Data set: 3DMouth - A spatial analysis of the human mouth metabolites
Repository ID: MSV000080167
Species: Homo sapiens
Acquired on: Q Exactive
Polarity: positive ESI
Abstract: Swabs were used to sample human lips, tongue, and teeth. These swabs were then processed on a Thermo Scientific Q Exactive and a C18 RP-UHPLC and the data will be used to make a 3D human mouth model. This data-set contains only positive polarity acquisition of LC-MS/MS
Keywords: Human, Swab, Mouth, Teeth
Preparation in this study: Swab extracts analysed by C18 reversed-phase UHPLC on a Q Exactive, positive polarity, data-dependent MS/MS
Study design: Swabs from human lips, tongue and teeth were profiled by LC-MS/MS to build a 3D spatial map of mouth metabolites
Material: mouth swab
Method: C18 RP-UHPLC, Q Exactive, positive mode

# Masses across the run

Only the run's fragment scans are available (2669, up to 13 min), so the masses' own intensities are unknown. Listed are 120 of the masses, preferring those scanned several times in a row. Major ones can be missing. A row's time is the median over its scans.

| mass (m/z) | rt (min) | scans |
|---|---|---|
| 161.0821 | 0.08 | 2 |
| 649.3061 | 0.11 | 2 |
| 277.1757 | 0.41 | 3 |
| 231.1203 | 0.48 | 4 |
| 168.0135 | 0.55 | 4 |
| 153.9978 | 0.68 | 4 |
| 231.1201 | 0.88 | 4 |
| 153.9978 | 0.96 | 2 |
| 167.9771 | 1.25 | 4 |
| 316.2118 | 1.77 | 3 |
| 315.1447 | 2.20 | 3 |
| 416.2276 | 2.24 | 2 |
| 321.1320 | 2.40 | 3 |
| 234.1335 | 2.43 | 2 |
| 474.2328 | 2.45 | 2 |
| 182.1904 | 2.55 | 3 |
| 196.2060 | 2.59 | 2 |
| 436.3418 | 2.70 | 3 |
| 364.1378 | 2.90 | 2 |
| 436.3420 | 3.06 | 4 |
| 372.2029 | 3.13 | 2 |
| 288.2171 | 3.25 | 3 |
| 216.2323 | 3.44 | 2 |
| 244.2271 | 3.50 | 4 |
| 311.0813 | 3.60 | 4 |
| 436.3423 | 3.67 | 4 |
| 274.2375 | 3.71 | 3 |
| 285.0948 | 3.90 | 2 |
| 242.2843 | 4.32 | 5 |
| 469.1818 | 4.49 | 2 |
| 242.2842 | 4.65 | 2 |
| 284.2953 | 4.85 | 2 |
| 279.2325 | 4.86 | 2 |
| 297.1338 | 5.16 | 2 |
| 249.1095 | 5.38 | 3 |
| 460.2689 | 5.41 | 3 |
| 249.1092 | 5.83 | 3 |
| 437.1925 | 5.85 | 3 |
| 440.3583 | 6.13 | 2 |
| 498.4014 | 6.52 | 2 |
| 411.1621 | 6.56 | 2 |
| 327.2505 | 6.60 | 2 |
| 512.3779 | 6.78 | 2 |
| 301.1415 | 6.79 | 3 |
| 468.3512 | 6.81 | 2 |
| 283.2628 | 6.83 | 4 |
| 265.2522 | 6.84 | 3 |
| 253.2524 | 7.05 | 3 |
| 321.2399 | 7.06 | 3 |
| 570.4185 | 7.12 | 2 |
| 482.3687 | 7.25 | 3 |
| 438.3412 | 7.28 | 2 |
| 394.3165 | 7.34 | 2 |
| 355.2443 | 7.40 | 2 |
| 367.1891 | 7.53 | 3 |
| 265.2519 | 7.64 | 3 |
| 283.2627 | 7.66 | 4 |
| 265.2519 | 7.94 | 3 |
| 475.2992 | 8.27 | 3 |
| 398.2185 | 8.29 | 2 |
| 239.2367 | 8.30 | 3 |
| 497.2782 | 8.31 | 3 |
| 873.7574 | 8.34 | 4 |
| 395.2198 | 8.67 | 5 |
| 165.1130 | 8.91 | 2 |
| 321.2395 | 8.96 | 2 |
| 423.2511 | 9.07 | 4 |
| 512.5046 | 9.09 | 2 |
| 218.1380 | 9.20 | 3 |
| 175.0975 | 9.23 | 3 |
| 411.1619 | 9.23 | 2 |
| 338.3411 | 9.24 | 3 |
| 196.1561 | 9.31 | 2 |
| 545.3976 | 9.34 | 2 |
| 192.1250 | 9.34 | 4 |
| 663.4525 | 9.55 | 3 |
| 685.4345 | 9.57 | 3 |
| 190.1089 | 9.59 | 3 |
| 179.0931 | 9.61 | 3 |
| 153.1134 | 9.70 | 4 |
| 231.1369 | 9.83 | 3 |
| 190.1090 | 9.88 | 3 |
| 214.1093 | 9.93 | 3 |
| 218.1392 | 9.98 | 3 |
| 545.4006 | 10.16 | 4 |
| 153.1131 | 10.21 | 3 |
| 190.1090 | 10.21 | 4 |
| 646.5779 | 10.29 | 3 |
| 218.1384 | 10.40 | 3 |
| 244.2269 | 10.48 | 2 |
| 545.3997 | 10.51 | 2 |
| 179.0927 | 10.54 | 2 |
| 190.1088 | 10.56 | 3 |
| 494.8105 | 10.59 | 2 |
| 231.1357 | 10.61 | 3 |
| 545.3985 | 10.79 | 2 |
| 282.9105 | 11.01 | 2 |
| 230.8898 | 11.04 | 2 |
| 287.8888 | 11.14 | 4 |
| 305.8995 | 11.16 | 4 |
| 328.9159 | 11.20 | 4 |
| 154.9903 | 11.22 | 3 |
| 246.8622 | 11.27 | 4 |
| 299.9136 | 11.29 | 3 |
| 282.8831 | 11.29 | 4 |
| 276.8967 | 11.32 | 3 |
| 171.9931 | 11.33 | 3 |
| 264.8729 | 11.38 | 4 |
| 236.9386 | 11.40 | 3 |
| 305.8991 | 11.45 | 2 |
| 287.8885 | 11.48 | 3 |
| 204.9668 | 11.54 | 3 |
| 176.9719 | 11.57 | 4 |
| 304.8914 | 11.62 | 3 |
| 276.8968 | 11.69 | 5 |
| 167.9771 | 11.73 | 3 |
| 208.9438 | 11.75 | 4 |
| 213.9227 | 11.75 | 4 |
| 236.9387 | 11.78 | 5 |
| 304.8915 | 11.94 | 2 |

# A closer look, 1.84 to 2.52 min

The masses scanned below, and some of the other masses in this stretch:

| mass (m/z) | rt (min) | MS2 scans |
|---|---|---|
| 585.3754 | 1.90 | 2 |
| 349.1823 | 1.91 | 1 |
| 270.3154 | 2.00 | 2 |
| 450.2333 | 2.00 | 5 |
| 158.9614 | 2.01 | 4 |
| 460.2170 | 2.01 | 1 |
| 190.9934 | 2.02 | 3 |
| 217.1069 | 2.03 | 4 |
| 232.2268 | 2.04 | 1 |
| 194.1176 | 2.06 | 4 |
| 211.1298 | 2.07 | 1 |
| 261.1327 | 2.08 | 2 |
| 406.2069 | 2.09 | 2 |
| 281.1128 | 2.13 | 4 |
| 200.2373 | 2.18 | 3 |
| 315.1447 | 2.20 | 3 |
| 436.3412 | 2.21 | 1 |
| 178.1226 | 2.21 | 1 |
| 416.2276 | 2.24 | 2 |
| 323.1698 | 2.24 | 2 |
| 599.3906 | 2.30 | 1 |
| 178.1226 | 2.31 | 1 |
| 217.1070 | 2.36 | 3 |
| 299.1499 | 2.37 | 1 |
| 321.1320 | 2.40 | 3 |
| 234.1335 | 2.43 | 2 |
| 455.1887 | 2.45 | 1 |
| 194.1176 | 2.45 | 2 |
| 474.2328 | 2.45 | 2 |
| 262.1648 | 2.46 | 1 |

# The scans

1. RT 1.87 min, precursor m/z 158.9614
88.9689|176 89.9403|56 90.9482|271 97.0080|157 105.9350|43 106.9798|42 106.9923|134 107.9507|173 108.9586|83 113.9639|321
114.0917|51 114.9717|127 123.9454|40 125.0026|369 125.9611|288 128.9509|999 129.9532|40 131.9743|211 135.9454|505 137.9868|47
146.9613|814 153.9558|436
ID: Reads as salt cluster ion.

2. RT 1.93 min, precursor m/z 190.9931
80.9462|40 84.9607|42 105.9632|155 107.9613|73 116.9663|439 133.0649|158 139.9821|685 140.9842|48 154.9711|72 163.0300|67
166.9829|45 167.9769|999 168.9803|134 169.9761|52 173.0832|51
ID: Reads as inorganic or metal-containing ion.

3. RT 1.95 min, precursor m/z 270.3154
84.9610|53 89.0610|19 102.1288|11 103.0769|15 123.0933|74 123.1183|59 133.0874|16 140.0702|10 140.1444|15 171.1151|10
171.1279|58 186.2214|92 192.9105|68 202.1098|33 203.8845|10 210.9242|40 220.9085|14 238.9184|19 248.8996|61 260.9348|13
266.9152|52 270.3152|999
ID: Best ion formula, uncertain: C18H40N+. A better scan would help confirm this.

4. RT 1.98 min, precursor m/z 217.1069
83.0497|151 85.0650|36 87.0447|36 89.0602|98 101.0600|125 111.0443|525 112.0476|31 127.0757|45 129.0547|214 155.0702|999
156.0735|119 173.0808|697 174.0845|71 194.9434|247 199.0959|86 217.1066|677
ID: Composition C10H17O5+; not identified further.
Annotated peaks:
83.0497: C5H7O+
89.0602: C4H9O2+
101.0600: C5H9O2+
111.0443: C6H7O2+
127.0757: C7H11O2+ (C3H6O3 lost)
129.0547: C6H9O3+ (C4H8O2 lost)
173.0808: C8H13O4+ (C2H4O lost)
199.0959: C10H15O4+ (H2O lost)
217.1066: precursor

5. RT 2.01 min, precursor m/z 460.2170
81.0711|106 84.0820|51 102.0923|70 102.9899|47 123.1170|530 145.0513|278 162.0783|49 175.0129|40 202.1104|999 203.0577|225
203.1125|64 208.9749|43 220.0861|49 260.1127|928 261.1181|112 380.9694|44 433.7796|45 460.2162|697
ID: Best ion formula, uncertain: C21H34NO10+.
Annotated peaks:
81.0711: C6H9+
84.0820: C5H10N+
102.0923: C5H12NO+
123.1170: C9H15+
145.0513: C6H9O4+
162.0783: C6H12NO4+
203.0577: C8H11O6+
260.1127: C11H18NO6+
460.2162: precursor
Structure candidates for C21H33NO10 [M+H]+, most likely first:
CC1(C)CC(OC(=O)CCC(=O)O)CC(C)(C)N1CCOC(=O)CCC(=O)OCC(=O)O (in silico): 11%
none of these: 89%

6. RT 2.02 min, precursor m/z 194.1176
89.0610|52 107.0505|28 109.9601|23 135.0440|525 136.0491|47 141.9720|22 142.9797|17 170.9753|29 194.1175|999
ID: Composition C11H16NO2+; not identified further.
Annotated peaks:
107.0505: C7H7O+ (C4H9NO lost)
135.0440: C8H7O2+ (C3H9N lost)
194.1175: precursor

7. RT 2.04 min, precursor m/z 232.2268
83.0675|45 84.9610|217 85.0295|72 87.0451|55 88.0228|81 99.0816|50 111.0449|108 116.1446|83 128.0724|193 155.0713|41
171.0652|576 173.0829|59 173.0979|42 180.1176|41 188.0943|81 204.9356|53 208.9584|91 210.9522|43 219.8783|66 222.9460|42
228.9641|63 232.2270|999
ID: By mass alone: 116.1446 C7H18N+.

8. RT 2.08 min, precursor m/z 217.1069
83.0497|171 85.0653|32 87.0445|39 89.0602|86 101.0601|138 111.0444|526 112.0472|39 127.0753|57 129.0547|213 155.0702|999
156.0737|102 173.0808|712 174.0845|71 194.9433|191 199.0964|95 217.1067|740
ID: Composition C10H17O5+; not identified further.
Annotated peaks:
83.0497: C5H7O+
89.0602: C4H9O2+
101.0601: C5H9O2+
111.0444: C6H7O2+
127.0753: C7H11O2+ (C3H6O3 lost)
129.0547: C6H9O3+ (C4H8O2 lost)
173.0808: C8H13O4+ (C2H4O lost)
199.0964: C10H15O4+ (H2O lost)
217.1067: precursor

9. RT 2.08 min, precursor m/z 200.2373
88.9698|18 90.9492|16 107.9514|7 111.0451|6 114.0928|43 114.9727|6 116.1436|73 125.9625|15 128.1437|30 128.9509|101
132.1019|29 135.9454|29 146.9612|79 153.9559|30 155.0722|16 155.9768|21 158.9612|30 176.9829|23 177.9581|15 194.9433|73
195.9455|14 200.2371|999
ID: Composition C13H30N+; not identified further. A better scan would help confirm this.

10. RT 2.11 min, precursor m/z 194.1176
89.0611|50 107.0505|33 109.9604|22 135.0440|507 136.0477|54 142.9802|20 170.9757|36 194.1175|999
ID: Composition C11H16NO2+; not identified further.
Annotated peaks:
107.0505: C7H7O+ (C4H9NO lost)
135.0440: C8H7O2+ (C3H9N lost)
194.1175: precursor

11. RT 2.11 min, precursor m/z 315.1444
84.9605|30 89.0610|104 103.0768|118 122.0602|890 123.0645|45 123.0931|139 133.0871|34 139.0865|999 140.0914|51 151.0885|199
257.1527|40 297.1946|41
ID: By mass alone: 123.0931 C7H11N2+, 103.0768 C5H11O2+, 89.0610 C4H9O2+.

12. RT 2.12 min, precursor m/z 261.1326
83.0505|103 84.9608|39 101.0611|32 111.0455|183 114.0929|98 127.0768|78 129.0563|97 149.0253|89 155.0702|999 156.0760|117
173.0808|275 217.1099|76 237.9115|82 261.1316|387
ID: Likely magnesium adduct ion: MgC12H19N3O2+.

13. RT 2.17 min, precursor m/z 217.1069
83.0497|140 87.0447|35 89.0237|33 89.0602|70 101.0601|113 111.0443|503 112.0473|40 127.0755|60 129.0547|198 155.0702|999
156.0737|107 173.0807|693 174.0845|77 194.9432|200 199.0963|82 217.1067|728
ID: Composition C10H17O5+; not identified further.
Annotated peaks:
83.0497: C5H7O+
89.0602: C4H9O2+
101.0601: C5H9O2+
111.0443: C6H7O2+
127.0755: C7H11O2+ (C3H6O3 lost)
129.0547: C6H9O3+ (C4H8O2 lost)
173.0807: C8H13O4+ (C2H4O lost)
199.0963: C10H15O4+ (H2O lost)
217.1067: precursor

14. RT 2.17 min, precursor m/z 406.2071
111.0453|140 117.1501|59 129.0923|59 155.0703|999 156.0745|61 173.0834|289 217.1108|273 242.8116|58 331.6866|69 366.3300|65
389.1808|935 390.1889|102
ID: Composition C18H32NO9+; not identified further. Class: Carboxylic acids and derivatives.
Annotated peaks:
111.0453: C6H7O2+
129.0923: C7H13O2+
389.1808: C18H29O9+ (NH3 lost)

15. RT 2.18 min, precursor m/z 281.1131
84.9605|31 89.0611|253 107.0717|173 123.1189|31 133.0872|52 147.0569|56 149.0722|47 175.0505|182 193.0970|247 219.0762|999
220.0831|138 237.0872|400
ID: Best ion formula, uncertain: C13H17N2O5+. This ion alone may not settle the call.
Annotated peaks:
89.0611: C4H9O2+
107.0717: C4H11O3+
133.0872: C6H13O3+
147.0569: C8H7N2O+
149.0722: C8H9N2O+
175.0505: C9H7N2O2+
193.0970: C10H13N2O2+ (C3H4O3 lost)
219.0762: C11H11N2O3+ (C2H6O2 lost)
237.0872: C11H13N2O4+ (C2H4O lost)

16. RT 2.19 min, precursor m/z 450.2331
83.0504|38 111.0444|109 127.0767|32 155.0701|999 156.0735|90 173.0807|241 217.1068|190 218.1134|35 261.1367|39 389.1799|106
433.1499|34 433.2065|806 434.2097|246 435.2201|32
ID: Likely 1,4,7,14,17,20-hexaoxacyclohexacosane-8,13,21,26-tetrone, O=C1CCCCC(=O)OCCOCCOC(=O)CCCCC(=O)OCCOCCO1 (C20H32O10, [M+NH4]+). Class: Carboxylic acids and derivatives.
Annotated peaks:
111.0444: C6H7O2+
173.0807: C8H13O4+
217.1068: C10H17O5+
389.1799: C18H29O9+ (C2H7NO lost)
433.2065: C20H33O10+ (NH3 lost)
Structure candidates for C20H32O10 [M+NH4]+, most likely first:
1,4,7,14,17,20-hexaoxacyclohexacosane-8,13,21,26-tetrone, O=C1CCCCC(=O)OCCOCCOC(=O)CCCCC(=O)OCCOCCO1: 74%
none of these: 26%

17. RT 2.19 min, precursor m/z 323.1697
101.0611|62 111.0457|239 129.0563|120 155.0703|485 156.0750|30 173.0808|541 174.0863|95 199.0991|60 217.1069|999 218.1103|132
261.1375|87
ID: Composition C14H27O8+; not identified further. Class: Fatty Acyls.
Annotated peaks:
101.0611: C5H9O2+
111.0457: C6H7O2+
129.0563: C6H9O3+
173.0808: C8H13O4+
217.1069: C10H17O5+

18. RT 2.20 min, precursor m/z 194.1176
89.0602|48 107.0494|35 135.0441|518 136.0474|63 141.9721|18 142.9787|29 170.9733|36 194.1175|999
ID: Composition C11H16NO2+; not identified further.
Annotated peaks:
107.0494: C7H7O+ (C4H9NO lost)
135.0441: C8H7O2+ (C3H9N lost)
194.1175: precursor

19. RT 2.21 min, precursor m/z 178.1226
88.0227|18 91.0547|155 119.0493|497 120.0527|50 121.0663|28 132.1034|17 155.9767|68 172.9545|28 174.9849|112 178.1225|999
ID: Composition C11H16NO+; not identified further.
Annotated peaks:
91.0547: C7H7+ (C4H9NO lost)
119.0493: C8H7O+ (C3H9N lost)
121.0663: C8H9O+ (C3H7N lost)
178.1225: precursor

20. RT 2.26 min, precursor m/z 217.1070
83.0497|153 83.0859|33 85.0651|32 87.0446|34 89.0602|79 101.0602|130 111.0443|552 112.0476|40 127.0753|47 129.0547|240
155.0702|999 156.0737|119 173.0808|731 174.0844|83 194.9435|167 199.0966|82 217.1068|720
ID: Composition C10H17O5+; not identified further.
Annotated peaks:
83.0497: C5H7O+
89.0602: C4H9O2+
101.0602: C5H9O2+
111.0443: C6H7O2+
127.0753: C7H11O2+ (C3H6O3 lost)
129.0547: C6H9O3+ (C4H8O2 lost)
173.0808: C8H13O4+ (C2H4O lost)
199.0966: C10H15O4+ (H2O lost)
217.1068: precursor

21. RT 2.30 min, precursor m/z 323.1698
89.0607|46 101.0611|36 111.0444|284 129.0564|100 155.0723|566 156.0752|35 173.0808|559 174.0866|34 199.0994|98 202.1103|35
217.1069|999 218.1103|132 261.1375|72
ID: Composition C14H27O8+; not identified further. Class: Fatty Acyls.
Annotated peaks:
89.0607: C4H9O2+
111.0444: C6H7O2+
129.0564: C6H9O3+
173.0808: C8H13O4+
217.1069: C10H17O5+

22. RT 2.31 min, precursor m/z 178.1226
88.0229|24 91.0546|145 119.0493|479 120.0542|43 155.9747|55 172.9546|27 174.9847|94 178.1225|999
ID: Composition C11H16NO+; not identified further.
Annotated peaks:
91.0546: C7H7+ (C4H9NO lost)
119.0493: C8H7O+ (C3H9N lost)
178.1225: precursor

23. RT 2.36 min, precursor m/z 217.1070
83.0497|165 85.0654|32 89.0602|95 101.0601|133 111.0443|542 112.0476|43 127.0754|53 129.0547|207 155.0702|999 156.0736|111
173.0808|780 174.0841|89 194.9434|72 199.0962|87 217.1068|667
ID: Composition C10H17O5+; not identified further.
Annotated peaks:
83.0497: C5H7O+
89.0602: C4H9O2+
101.0601: C5H9O2+
111.0443: C6H7O2+
127.0754: C7H11O2+ (C3H6O3 lost)
129.0547: C6H9O3+ (C4H8O2 lost)
173.0808: C8H13O4+ (C2H4O lost)
199.0962: C10H15O4+ (H2O lost)
217.1068: precursor

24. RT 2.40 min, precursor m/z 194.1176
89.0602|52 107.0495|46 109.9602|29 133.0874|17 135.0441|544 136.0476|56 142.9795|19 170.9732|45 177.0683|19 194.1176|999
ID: Composition C11H16NO2+; not identified further.
Annotated peaks:
107.0495: C7H7O+ (C4H9NO lost)
135.0441: C8H7O2+ (C3H9N lost)
194.1176: precursor

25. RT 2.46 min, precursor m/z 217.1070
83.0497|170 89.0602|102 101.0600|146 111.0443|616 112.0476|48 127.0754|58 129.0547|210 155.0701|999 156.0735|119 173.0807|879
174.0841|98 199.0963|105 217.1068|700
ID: Composition C10H17O5+; not identified further.
Annotated peaks:
83.0497: C5H7O+
89.0602: C4H9O2+
101.0600: C5H9O2+
111.0443: C6H7O2+
127.0754: C7H11O2+ (C3H6O3 lost)
129.0547: C6H9O3+ (C4H8O2 lost)
173.0807: C8H13O4+ (C2H4O lost)
199.0963: C10H15O4+ (H2O lost)
217.1068: precursor

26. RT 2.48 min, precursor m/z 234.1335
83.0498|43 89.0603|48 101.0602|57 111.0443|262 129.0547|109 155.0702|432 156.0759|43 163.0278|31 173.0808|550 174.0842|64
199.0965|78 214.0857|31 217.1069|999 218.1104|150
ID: Composition C10H20NO5+; not identified further.
Annotated peaks:
83.0498: C5H7O+
89.0603: C4H9O2+
101.0602: C5H9O2+
111.0443: C6H7O2+
129.0547: C6H9O3+
173.0808: C8H13O4+ (C2H7NO lost)
199.0965: C10H15O4+ (H2O + NH3 lost)
217.1069: C10H17O5+ (NH3 lost)

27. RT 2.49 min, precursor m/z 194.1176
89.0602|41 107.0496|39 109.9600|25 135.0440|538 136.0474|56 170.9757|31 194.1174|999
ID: Composition C11H16NO2+; not identified further.
Annotated peaks:
107.0496: C7H7O+ (C4H9NO lost)
135.0440: C8H7O2+ (C3H9N lost)
194.1174: precursor

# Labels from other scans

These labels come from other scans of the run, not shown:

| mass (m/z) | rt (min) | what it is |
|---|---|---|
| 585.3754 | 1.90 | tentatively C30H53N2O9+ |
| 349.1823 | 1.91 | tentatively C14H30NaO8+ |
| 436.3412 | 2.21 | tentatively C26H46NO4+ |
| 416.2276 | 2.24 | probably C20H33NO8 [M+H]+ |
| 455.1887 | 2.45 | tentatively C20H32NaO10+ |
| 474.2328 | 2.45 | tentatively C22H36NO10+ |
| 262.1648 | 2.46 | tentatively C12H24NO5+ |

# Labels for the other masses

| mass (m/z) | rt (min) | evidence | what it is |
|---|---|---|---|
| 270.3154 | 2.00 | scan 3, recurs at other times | tentatively C18H40N+ (perhaps background, or a peak's tail) |
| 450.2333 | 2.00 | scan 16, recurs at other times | likely 1,4,7,14,17,20-hexaoxacyclohexacosane-8,13,21,26-tetrone, C20H32O10 [M+NH4]+, usually a lab contaminant (perhaps background, or a peak's tail) |
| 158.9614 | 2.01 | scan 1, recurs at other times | probably a salt cluster ion (perhaps background, or a peak's tail) |
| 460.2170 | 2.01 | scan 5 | tentatively C21H34NO10+ |
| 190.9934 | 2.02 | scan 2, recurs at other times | probably an inorganic or metal-containing ion (perhaps background, or a peak's tail) |
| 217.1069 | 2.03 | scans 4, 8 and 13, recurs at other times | C10H17O5+ (perhaps background, or a peak's tail) |
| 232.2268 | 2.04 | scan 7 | unknown |
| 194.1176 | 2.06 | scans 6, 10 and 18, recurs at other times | C11H16NO2+ (perhaps background, or a peak's tail) |
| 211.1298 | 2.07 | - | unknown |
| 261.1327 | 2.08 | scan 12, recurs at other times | probably a magnesium adduct ion (perhaps background, or a peak's tail) |
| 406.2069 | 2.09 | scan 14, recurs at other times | C18H32NO9+ (perhaps background, or a peak's tail) |
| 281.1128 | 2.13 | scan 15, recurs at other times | tentatively C13H17N2O5+ (perhaps background, or a peak's tail) |
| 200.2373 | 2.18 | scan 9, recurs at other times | probably C13H30N+ (perhaps background, or a peak's tail) |
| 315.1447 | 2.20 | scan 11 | unknown |
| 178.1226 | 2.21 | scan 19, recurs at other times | C11H16NO+ (perhaps background, or a peak's tail) |
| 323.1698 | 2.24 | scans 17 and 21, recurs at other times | C14H27O8+ (perhaps background, or a peak's tail) |
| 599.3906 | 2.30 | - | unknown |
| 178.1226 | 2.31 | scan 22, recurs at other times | C11H16NO+ (perhaps background, or a peak's tail) |
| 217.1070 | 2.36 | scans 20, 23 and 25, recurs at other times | C10H17O5+ (perhaps background, or a peak's tail) |
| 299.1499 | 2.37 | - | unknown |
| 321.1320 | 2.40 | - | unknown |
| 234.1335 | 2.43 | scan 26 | C10H20NO5+ |
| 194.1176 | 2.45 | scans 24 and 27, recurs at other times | C11H16NO2+ (perhaps background, or a peak's tail) |